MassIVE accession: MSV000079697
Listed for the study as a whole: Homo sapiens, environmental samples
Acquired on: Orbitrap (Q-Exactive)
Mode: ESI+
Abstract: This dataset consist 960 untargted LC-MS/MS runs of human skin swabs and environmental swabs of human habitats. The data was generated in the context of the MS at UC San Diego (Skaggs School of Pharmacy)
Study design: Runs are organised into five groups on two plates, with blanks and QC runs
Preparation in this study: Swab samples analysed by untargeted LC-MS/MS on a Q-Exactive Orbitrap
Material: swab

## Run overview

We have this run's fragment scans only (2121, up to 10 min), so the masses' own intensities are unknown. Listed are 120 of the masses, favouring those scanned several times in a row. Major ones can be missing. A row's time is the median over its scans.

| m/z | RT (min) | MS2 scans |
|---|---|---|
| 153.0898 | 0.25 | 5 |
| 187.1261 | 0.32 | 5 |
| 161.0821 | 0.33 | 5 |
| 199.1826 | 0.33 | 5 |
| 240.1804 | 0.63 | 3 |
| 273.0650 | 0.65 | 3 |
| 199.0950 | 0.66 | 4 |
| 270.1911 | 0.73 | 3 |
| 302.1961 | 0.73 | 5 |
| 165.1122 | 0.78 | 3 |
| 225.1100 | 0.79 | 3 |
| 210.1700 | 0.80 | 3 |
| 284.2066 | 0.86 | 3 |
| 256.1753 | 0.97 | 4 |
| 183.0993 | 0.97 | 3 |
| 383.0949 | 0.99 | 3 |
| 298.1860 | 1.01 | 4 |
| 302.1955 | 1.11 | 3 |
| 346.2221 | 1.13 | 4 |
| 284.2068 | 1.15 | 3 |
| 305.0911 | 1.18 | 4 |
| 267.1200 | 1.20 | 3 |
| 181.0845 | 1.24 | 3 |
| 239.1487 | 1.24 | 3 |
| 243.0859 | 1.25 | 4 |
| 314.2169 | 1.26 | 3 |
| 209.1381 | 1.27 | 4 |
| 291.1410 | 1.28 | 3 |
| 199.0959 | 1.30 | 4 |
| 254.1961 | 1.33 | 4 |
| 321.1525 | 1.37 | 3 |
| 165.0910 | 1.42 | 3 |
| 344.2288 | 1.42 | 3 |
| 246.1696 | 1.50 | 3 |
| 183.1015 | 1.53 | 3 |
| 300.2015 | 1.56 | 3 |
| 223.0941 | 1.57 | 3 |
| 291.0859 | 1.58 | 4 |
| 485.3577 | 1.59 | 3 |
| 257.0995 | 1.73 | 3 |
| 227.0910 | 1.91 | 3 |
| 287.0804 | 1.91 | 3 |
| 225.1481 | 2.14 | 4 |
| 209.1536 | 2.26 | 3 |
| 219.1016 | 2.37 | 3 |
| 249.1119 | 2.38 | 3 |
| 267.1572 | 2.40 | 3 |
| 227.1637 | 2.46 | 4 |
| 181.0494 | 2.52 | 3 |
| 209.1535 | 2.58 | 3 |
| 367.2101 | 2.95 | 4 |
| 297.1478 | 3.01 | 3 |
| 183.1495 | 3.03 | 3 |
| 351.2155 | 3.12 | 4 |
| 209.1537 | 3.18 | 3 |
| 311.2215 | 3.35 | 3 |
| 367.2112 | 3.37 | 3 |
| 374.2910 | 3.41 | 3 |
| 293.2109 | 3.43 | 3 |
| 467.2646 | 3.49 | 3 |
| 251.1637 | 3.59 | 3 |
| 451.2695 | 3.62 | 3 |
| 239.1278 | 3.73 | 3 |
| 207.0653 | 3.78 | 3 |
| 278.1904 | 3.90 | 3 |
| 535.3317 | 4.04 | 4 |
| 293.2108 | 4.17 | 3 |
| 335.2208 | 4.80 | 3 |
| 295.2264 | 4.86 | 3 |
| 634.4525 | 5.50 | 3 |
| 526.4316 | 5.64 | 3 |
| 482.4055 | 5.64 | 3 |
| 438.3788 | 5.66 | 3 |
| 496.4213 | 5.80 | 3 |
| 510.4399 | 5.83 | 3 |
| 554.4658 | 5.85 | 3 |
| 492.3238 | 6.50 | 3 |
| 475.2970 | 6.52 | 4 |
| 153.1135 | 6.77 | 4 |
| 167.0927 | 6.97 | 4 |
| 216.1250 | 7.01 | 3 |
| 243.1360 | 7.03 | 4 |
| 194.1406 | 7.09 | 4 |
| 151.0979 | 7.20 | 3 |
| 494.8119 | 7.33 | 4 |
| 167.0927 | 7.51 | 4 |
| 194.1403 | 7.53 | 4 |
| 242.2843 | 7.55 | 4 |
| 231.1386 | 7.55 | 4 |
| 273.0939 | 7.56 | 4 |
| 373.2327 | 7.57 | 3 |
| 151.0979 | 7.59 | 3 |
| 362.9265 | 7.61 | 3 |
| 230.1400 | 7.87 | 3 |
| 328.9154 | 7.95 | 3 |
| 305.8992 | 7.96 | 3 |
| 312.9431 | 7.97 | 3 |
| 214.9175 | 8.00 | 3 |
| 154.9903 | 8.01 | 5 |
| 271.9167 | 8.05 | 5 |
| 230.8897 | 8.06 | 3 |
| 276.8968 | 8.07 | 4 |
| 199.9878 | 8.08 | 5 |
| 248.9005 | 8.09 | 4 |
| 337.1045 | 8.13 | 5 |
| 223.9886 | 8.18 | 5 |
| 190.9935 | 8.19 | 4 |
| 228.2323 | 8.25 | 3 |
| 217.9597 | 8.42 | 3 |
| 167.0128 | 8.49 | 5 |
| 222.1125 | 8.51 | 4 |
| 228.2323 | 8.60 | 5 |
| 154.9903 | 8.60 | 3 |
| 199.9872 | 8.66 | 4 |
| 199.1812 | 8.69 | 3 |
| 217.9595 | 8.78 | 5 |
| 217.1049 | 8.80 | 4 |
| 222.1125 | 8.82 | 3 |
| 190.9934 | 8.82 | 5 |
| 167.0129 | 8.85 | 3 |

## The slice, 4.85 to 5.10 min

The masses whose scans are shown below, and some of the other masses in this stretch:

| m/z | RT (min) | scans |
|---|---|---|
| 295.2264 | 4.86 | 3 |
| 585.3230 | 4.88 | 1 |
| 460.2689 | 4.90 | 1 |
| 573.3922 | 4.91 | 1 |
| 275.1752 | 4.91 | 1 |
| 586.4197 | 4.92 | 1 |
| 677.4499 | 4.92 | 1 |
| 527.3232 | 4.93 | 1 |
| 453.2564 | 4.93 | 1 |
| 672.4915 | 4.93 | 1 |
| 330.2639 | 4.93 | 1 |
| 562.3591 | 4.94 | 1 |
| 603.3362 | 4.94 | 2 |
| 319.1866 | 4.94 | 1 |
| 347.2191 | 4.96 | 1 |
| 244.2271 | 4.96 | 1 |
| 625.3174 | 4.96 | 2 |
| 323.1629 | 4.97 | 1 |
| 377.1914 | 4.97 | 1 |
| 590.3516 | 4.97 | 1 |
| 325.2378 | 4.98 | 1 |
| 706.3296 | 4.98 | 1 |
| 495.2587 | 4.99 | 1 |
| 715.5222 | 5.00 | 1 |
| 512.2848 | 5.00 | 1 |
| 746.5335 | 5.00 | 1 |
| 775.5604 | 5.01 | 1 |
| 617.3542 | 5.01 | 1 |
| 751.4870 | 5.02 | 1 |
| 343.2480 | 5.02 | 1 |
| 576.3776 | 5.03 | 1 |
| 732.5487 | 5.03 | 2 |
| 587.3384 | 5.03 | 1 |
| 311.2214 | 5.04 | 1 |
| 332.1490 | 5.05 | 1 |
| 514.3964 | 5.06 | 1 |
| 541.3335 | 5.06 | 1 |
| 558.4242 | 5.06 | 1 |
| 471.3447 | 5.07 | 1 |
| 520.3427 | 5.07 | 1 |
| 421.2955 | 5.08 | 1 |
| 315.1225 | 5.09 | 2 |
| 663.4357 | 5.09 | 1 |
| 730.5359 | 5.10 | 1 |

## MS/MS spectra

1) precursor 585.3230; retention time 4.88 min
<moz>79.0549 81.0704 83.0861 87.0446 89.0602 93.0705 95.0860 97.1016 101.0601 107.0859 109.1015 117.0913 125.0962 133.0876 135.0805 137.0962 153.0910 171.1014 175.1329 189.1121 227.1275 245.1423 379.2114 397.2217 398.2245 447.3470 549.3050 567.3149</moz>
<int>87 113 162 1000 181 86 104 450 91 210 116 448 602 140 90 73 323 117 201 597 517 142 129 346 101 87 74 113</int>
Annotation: Neutral losses: H2O to 567.3149. Small ions: 137.0962 C9H13O+, 125.0962 C8H13O+, 117.0913 C6H13O2+, 109.1015 C8H13+, 107.0859 C8H11+, 101.0601 C5H9O2+, 97.1016 C7H13+, 95.0860 C7H11+, 93.0705 C7H9+, 89.0602 C4H9O2+, 87.0446 C4H7O2+, 83.0861 C6H11+, 81.0704 C6H9+, 79.0549 C6H7+. Possible markers: 89.0602 (polyethylene glycol unit).

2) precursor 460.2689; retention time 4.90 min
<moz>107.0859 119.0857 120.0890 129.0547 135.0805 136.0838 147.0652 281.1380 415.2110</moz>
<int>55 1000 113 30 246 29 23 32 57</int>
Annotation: Tentative composition C26H38NO6+. A better scan would help confirm this. (p = 0.86).
Fragment ions: 107.0859 = C8H11+ | 119.0857 = C9H11+ | 135.0805 = C9H11O+ | 415.2110 = C24H31O6+ loss of C2H7N

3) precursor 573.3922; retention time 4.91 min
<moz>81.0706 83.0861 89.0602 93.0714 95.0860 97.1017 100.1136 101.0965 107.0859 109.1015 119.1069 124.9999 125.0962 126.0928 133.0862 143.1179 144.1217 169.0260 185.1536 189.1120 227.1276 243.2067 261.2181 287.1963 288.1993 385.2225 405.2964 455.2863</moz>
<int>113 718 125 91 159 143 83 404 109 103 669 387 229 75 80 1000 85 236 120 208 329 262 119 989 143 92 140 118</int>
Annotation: Small ions: 125.0962 C8H13O+, 119.1069 C6H15O2+, 109.1015 C8H13+, 107.0859 C8H11+, 101.0965 C6H13O+, 97.1017 C7H13+, 95.0860 C7H11+, 89.0602 C4H9O2+, 83.0861 C6H11+, 81.0706 C6H9+.

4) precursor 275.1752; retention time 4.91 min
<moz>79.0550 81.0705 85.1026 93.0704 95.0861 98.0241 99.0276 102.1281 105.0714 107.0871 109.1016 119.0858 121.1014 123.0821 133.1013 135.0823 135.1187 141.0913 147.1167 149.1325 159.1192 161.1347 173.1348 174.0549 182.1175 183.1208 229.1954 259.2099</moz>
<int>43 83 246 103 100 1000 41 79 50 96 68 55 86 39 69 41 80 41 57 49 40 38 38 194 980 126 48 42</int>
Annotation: C16H23N2O2+; most likely C16H22N2O2 as [M+H]+. No structure assigned. A better scan would help confirm this. (p = 0.88).
Fragment ions: 79.0550 = C6H7+ | 81.0705 = C6H9+ | 93.0704 = C7H9+ | 95.0861 = C7H11+ | 98.0241 = C4H4NO2+ | 102.1281 = C6H16N+ | 109.1016 = C8H13+ | 119.0858 = C9H11+ | 121.1014 = C9H13+ | 141.0913 = C8H13O2+ | 147.1167 = C11H15+ | 149.1325 = C11H17+ | 174.0549 = C10H8NO2+ | 182.1175 = C10H16NO2+ loss of C6H7N

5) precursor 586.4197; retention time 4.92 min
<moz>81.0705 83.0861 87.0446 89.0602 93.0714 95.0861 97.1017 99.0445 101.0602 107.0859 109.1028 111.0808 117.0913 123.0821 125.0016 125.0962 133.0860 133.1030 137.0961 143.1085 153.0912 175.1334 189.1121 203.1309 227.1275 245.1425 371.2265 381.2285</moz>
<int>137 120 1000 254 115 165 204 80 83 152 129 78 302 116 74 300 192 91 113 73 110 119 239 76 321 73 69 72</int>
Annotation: Tentative composition C28H60NO11+. (p = 0.59).
Fragment ions: 81.0705 = C6H9+ | 83.0861 = C6H11+ | 87.0446 = C4H7O2+ | 89.0602 = C4H9O2+ | 95.0861 = C7H11+ | 97.1017 = C7H13+ | 99.0445 = C5H7O2+ | 101.0602 = C5H9O2+ | 107.0859 = C8H11+ | 111.0808 = C7H11O+ | 117.0913 = C6H13O2+ | 125.0962 = C8H13O+ | 137.0961 = C9H13O+ | 153.0912 = C9H13O2+ | 175.1334 = C9H19O3+ | 189.1121 = C9H17O4+ | 227.1275 = C12H19O4+ | 371.2265 = C16H35O9+

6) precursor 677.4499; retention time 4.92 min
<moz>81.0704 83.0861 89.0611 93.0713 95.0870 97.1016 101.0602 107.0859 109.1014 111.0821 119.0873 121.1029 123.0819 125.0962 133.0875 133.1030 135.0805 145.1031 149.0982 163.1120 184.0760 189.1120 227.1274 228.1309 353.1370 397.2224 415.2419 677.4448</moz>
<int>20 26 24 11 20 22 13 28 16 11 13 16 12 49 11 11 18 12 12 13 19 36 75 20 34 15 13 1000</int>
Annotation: Small ions: 163.1120 C11H15O+, 135.0805 C9H11O+, 125.0962 C8H13O+, 109.1014 C8H13+, 107.0859 C8H11+, 101.0602 C5H9O2+, 97.1016 C7H13+, 83.0861 C6H11+, 81.0704 C6H9+.

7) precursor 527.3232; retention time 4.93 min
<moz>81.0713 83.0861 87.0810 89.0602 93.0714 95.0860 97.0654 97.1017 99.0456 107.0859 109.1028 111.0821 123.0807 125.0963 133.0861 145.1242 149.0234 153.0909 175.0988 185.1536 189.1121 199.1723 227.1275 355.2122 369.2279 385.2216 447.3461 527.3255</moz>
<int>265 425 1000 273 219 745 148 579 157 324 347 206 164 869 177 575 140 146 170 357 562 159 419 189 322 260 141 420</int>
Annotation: Small ions: 125.0963 C8H13O+, 123.0807 C8H11O+, 107.0859 C8H11+, 97.1017 C7H13+, 97.0654 C6H9O+, 95.0860 C7H11+, 89.0602 C4H9O2+, 87.0810 C5H11O+, 83.0861 C6H11+. Possible markers: 89.0602 (polyethylene glycol unit). Candidate ion formulas, none certain: C28H47O9+, score 0.38.

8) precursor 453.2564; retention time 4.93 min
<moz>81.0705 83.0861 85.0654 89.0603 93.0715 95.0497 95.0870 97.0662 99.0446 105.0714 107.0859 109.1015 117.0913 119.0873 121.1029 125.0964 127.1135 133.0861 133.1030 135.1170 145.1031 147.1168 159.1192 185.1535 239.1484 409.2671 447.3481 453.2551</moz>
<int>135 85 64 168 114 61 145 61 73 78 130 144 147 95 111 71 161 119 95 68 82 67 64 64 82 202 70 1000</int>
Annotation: Neutral losses: CO2 to 409.2671. Small ions: 147.1168 C11H15+, 135.1170 C10H15+, 125.0964 C8H13O+, 117.0913 C6H13O2+, 109.1015 C8H13+, 107.0859 C8H11+, 99.0446 C5H7O2+, 95.0497 C6H7O+, 89.0603 C4H9O2+, 85.0654 C5H9O+, 83.0861 C6H11+, 81.0705 C6H9+. Possible markers: 89.0603 (polyethylene glycol unit).

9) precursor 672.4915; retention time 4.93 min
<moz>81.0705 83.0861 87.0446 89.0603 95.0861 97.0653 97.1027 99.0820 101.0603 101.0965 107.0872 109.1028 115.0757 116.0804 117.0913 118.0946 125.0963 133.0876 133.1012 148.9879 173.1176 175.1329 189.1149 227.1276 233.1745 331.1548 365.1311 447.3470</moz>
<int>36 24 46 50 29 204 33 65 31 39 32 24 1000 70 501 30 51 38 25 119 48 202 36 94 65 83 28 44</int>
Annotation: C33H70NO12+; most likely C33H66O12 as [M+NH4]+. No structure assigned. A better scan would help confirm this. (p = 0.75).
Ranked candidates for C33H66O12 [M+NH4]+: CC(O)COC(C)COC(C)COC(C)COC(C)COC(C)COC(C)COC(C)COC(C)COC(C)COCC1CO1 (in silico), p=0.11 | none of these, p=0.89
Fragment ions: 87.0446 = C4H7O2+ | 89.0603 = C4H9O2+ | 97.0653 = C6H9O+ | 115.0757 = C6H11O2+ | 117.0913 = C6H13O2+ | 125.0963 = C8H13O+ | 173.1176 = C9H17O3+ | 175.1329 = C9H19O3+ | 227.1276 = C12H19O4+ | 233.1745 = C12H25O4+ | 331.1548 = C19H23O5+

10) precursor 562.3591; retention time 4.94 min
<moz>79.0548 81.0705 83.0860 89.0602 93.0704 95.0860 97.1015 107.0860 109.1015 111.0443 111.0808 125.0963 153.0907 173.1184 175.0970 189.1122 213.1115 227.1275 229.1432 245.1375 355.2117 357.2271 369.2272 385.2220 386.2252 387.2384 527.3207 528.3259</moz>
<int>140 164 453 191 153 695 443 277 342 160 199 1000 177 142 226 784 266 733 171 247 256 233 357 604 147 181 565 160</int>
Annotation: Tentative composition C28H52NO10+.
Fragment ions: 79.0548 = C6H7+ | 81.0705 = C6H9+ | 83.0860 = C6H11+ | 89.0602 = C4H9O2+ | 93.0704 = C7H9+ | 95.0860 = C7H11+ | 97.1015 = C7H13+ | 107.0860 = C8H11+ | 109.1015 = C8H13+ | 111.0443 = C6H7O2+ | 111.0808 = C7H11O+ | 125.0963 = C8H13O+ | 153.0907 = C9H13O2+ | 173.1184 = C9H17O3+ | 175.0970 = C8H15O4+ | 189.1122 = C9H17O4+ | 213.1115 = C11H17O4+ | 227.1275 = C12H19O4+ | 229.1432 = C12H21O4+ | 355.2117 = C19H31O6+ | 357.2271 = C19H33O6+ | 369.2272 = C20H33O6+ | 385.2220 = C20H33O7+ | 387.2384 = C20H35O7+ | 527.3207 = C28H47O9+ loss of H2O + NH3

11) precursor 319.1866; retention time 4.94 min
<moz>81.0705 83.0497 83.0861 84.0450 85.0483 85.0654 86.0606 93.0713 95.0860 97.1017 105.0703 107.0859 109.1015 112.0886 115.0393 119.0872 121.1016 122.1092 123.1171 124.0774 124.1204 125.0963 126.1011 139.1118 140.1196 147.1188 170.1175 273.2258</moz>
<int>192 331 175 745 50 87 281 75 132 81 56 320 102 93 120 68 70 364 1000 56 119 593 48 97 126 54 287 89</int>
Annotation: C14H27N2O6+; most likely C14H23NO6 as [M+NH4]+. No structure assigned. This ion alone may not settle the call. (p = 0.85).
Fragment ions: 81.0705 = C6H9+ | 83.0497 = C5H7O+ | 83.0861 = C6H11+ | 84.0450 = C4H6NO+ | 85.0654 = C5H9O+ | 86.0606 = C4H8NO+ | 95.0860 = C7H11+ | 97.1017 = C7H13+ | 105.0703 = C8H9+ | 107.0859 = C8H11+ | 109.1015 = C8H13+ | 115.0393 = C5H7O3+ | 121.1016 = C9H13+ | 123.1171 = C9H15+ | 125.0963 = C8H13O+ | 139.1118 = C9H15O+ | 170.1175 = C9H16NO2+

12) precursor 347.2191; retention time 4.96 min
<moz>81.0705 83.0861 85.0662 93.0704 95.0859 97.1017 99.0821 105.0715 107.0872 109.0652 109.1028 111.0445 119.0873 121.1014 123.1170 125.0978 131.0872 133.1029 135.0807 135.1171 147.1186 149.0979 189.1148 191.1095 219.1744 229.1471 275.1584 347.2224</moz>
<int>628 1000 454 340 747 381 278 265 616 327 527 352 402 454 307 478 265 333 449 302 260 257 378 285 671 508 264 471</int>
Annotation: The ion is C19H32NaO4+. This ion alone may not settle the call. Much of the strong signal is not assigned to this ion.

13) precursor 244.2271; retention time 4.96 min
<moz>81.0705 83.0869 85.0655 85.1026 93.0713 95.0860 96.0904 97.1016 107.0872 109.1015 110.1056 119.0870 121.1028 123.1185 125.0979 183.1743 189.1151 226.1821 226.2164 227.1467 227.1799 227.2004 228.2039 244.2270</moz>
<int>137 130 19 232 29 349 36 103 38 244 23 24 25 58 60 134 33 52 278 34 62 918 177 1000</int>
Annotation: Tentatively N-lauroylethanolamine, CCCCCCCCCCCC(=O)NCCO or a related isomer (C14H29NO2, [M+H]+). (p = 0.52).
Fragment ions: 81.0705 = C6H9+ | 95.0860 = C7H11+ | 97.1016 = C7H13+ | 109.1015 = C8H13+ | 183.1743 = C12H23O+ loss of C2H7NO | 226.2164 = C14H28NO+ loss of H2O | 227.2004 = C14H27O2+ loss of NH3 | 244.2270 = C14H30NO2+ precursor

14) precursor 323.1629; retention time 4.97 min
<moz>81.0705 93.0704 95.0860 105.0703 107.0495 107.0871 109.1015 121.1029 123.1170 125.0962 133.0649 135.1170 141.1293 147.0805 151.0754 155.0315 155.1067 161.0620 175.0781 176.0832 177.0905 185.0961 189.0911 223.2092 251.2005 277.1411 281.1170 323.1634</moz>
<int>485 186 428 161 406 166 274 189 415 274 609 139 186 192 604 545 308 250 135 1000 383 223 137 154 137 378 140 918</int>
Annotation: Neutral losses: C3H6 to 281.1170. Small ions: 135.1170 C10H15+, 125.0962 C8H13O+, 123.1170 C9H15+, 109.1015 C8H13+, 107.0495 C7H7O+, 105.0703 C8H9+, 95.0860 C7H11+, 93.0704 C7H9+, 81.0705 C6H9+. Candidate ion formulas, none certain: C21H23O3+, score 0.20.

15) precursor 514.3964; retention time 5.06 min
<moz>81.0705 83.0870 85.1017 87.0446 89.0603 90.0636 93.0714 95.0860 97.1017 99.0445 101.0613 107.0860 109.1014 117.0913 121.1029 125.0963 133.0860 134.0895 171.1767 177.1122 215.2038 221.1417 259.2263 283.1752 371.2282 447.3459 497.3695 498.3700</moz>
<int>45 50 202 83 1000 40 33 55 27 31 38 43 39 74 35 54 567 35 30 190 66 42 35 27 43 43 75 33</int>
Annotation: Tentatively CCCCCCCCCOCCOCCOCCOCCOCCOCCOCCOCCO (C25H52O9, [M+NH4]+). (p = 0.62). Class: Organooxygen compounds.
Ranked candidates for C25H52O9 [M+NH4]+: CCCCCCCCCOCCOCCOCCOCCOCCOCCOCCOCCO, p=0.62 | none of these, p=0.38
Fragment ions: 81.0705 = C6H9+ | 85.1017 = C6H13+ | 87.0446 = C4H7O2+ | 89.0603 = C4H9O2+ | 95.0860 = C7H11+ | 107.0860 = C8H11+ | 117.0913 = C6H13O2+ | 125.0963 = C8H13O+ | 177.1122 = C8H17O4+ | 371.2282 = C16H35O9+ | 497.3695 = C25H53O9+ loss of NH3

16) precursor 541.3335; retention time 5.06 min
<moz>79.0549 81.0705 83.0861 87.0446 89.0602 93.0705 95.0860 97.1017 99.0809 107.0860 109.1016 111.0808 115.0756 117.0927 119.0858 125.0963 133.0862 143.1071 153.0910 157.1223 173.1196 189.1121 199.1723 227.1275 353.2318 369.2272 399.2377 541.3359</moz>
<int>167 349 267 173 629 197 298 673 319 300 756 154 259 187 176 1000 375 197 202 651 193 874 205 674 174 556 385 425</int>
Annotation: Elutes with scan 15, and the two masses fit one molecule, C25H52O9, as [M+NH4]+ there and [M+2Na-H]+ here. Going by this scan only: Tentative composition C27H50NaO9+. This spectrum alone may not be enough to confirm it. (p = 0.57).
Ranked candidates for C27H50O9 [M+Na]+: CCCCCCCCC(CC(=O)O)OC(=O)CC(CCCCCCC)OC1OC(C)C(O)C(O)C1O (in silico), p=0.08 | CCCCCCCC(CC(=O)OC)OC(=O)CC(CCCCCCC)OC1OC(C)C(O)C(O)C1O (in silico), p=0.03 | none of these, p=0.89
Fragment ions: 79.0549 = C6H7+ | 81.0705 = C6H9+ | 83.0861 = C6H11+ | 87.0446 = C4H7O2+ | 89.0602 = C4H9O2+ | 93.0705 = C7H9+ | 95.0860 = C7H11+ | 97.1017 = C7H13+ | 99.0809 = C6H11O+ | 107.0860 = C8H11+ | 109.1016 = C8H13+ | 111.0808 = C7H11O+ | 115.0756 = C6H11O2+ | 119.0858 = C9H11+ | 125.0963 = C8H13O+ | 143.1071 = C8H15O2+ | 153.0910 = C9H13O2+ | 157.1223 = C9H17O2+ | 189.1121 = C9H17O4+ | 227.1275 = C12H19O4+ | 369.2272 = C20H33O6+ | 541.3359 = C27H50NaO9+ precursor

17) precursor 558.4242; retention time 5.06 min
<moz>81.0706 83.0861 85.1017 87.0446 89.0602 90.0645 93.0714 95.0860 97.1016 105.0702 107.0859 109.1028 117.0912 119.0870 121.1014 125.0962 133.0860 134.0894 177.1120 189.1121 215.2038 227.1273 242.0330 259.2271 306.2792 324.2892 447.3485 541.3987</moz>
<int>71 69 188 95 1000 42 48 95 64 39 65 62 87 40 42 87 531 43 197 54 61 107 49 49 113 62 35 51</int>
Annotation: Tentatively CCCCCCCCCOCCOCCOCCOCCOCCOCCOCCOCCOCCO (C27H56O10, [M+NH4]+). (p = 0.65).
Ranked candidates for C27H56O10 [M+NH4]+: CCCCCCCCCOCCOCCOCCOCCOCCOCCOCCOCCOCCO, p=0.65 | none of these, p=0.35
Fragment ions: 81.0706 = C6H9+ | 83.0861 = C6H11+ | 85.1017 = C6H13+ | 87.0446 = C4H7O2+ | 89.0602 = C4H9O2+ | 95.0860 = C7H11+ | 97.1016 = C7H13+ | 107.0859 = C8H11+ | 117.0912 = C6H13O2+ | 121.1014 = C9H13+ | 125.0962 = C8H13O+ | 177.1120 = C8H17O4+ | 189.1121 = C9H17O4+ | 227.1273 = C12H19O4+ | 259.2271 = C15H31O3+ | 306.2792 = C20H36NO+

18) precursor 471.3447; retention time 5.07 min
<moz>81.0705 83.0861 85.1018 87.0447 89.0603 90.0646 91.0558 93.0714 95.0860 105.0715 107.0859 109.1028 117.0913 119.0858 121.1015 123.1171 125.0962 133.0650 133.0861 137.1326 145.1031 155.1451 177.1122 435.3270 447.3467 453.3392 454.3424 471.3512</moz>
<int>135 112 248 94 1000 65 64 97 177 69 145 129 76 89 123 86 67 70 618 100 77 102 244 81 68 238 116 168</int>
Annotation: Tentative composition C30H47O4+. (p = 0.56).
Fragment ions: 81.0705 = C6H9+ | 83.0861 = C6H11+ | 85.1018 = C6H13+ | 87.0447 = C4H7O2+ | 95.0860 = C7H11+ | 107.0859 = C8H11+ | 117.0913 = C6H13O2+ | 119.0858 = C9H11+ | 121.1015 = C9H13+ | 123.1171 = C9H15+ | 125.0962 = C8H13O+ | 133.0650 = C9H9O+ | 137.1326 = C10H17+ | 435.3270 = C30H43O2+ loss of 2 H2O | 453.3392 = C30H45O3+ loss of H2O | 471.3512 = C30H47O4+ precursor

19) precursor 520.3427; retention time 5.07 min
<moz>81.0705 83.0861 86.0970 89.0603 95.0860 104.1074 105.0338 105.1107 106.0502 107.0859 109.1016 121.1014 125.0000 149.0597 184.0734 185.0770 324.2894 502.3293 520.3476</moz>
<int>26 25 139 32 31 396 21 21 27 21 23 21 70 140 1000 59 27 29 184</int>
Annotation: C26H51NO7P+; most likely C26H50NO7P as [M+H]+. No structure assigned. (p = 0.93). Class: Glycerophospholipids.
Fragment ions: 86.0970 = C5H12N+ | 104.1074 = C5H14NO+ | 125.0000 = C2H6O4P+ | 149.0597 = C9H9O2+ | 184.0734 = C5H15NO4P+

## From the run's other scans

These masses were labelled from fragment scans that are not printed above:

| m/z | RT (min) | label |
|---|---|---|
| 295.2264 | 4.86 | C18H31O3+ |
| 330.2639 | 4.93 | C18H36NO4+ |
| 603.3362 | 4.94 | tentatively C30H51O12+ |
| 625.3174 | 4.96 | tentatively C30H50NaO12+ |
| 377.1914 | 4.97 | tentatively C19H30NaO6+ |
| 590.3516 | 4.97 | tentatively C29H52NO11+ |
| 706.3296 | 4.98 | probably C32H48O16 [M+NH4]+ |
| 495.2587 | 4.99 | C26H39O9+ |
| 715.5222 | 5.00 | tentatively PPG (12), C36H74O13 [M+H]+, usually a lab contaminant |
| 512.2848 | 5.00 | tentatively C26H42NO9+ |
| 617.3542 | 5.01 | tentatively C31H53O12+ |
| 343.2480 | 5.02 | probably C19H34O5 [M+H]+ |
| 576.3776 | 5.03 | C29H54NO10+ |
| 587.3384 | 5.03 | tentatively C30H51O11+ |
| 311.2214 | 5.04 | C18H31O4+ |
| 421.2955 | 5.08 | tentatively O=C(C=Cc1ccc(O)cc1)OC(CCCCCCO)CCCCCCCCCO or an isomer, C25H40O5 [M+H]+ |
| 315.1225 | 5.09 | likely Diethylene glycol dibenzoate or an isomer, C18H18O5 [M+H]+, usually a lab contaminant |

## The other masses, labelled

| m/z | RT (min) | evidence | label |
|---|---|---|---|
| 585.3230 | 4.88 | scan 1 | no label |
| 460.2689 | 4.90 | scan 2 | tentatively C26H38NO6+ |
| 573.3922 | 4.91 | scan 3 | no label |
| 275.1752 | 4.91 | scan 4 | probably C16H22N2O2 [M+H]+ |
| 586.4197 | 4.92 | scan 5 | tentatively C28H60NO11+ |
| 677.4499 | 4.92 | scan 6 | no label |
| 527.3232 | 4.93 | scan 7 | no label |
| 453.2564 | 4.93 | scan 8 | no label |
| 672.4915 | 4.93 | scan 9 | probably C33H66O12 [M+NH4]+ |
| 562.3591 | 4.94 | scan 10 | tentatively C28H52NO10+ |
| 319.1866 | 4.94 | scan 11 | probably C14H23NO6 [M+NH4]+ |
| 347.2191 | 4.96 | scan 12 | probably C19H32NaO4+ (the spectrum may be mixed) |
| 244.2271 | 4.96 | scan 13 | tentatively N-lauroylethanolamine or an isomer, C14H29NO2 [M+H]+ |
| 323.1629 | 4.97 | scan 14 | no label |
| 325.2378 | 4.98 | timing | probably [M+H-H2O]+ of the molecule that gives 343.2480 (C19H34O5) |
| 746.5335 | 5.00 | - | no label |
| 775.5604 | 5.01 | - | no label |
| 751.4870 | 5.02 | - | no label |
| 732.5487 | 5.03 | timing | probably [M+NH4]+ of the molecule that gives 715.5222 (tentatively PPG (12)), usually a lab contaminant |
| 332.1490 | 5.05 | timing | probably [M+NH4]+ of the molecule that gives 315.1225 (likely Diethylene glycol dibenzoate or an isomer), usually a lab contaminant |
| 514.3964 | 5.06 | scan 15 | tentatively CCCCCCCCCOCCOCCOCCOCCOCCOCCOCCOCCO, C25H52O9 [M+NH4]+, usually a lab contaminant |
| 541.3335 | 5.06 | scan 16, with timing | tentatively C27H50NaO9+, though it may just be [M+2Na-H]+ of the molecule that gives 514.3964 (tentatively CCCCCCCCCOCCOCCOCCOCCOCCOCCOCCOCCO), usually a lab contaminant |
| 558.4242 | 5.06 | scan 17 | tentatively CCCCCCCCCOCCOCCOCCOCCOCCOCCOCCOCCOCCO, C27H56O10 [M+NH4]+, usually a lab contaminant |
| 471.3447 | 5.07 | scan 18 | tentatively C30H47O4+ |
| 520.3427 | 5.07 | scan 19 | probably C26H50NO7P [M+H]+ |
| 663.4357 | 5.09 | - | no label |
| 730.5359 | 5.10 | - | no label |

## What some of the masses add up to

- At 5.00 min, 2 masses probably come from one molecule, tentatively PPG (12) (C36H74O13), usually a lab contaminant: 715.5222 [M+H]+ and 732.5487 [M+NH4]+.
- At 5.02 min, 2 masses probably come from one molecule, C19H34O5: 343.2480 [M+H]+ and 325.2378 [M+H-H2O]+.
- At 5.09 min, 2 masses probably come from one molecule, likely Diethylene glycol dibenzoate or an isomer (C18H18O5), usually a lab contaminant: 315.1225 [M+H]+ and 332.1490 [M+NH4]+.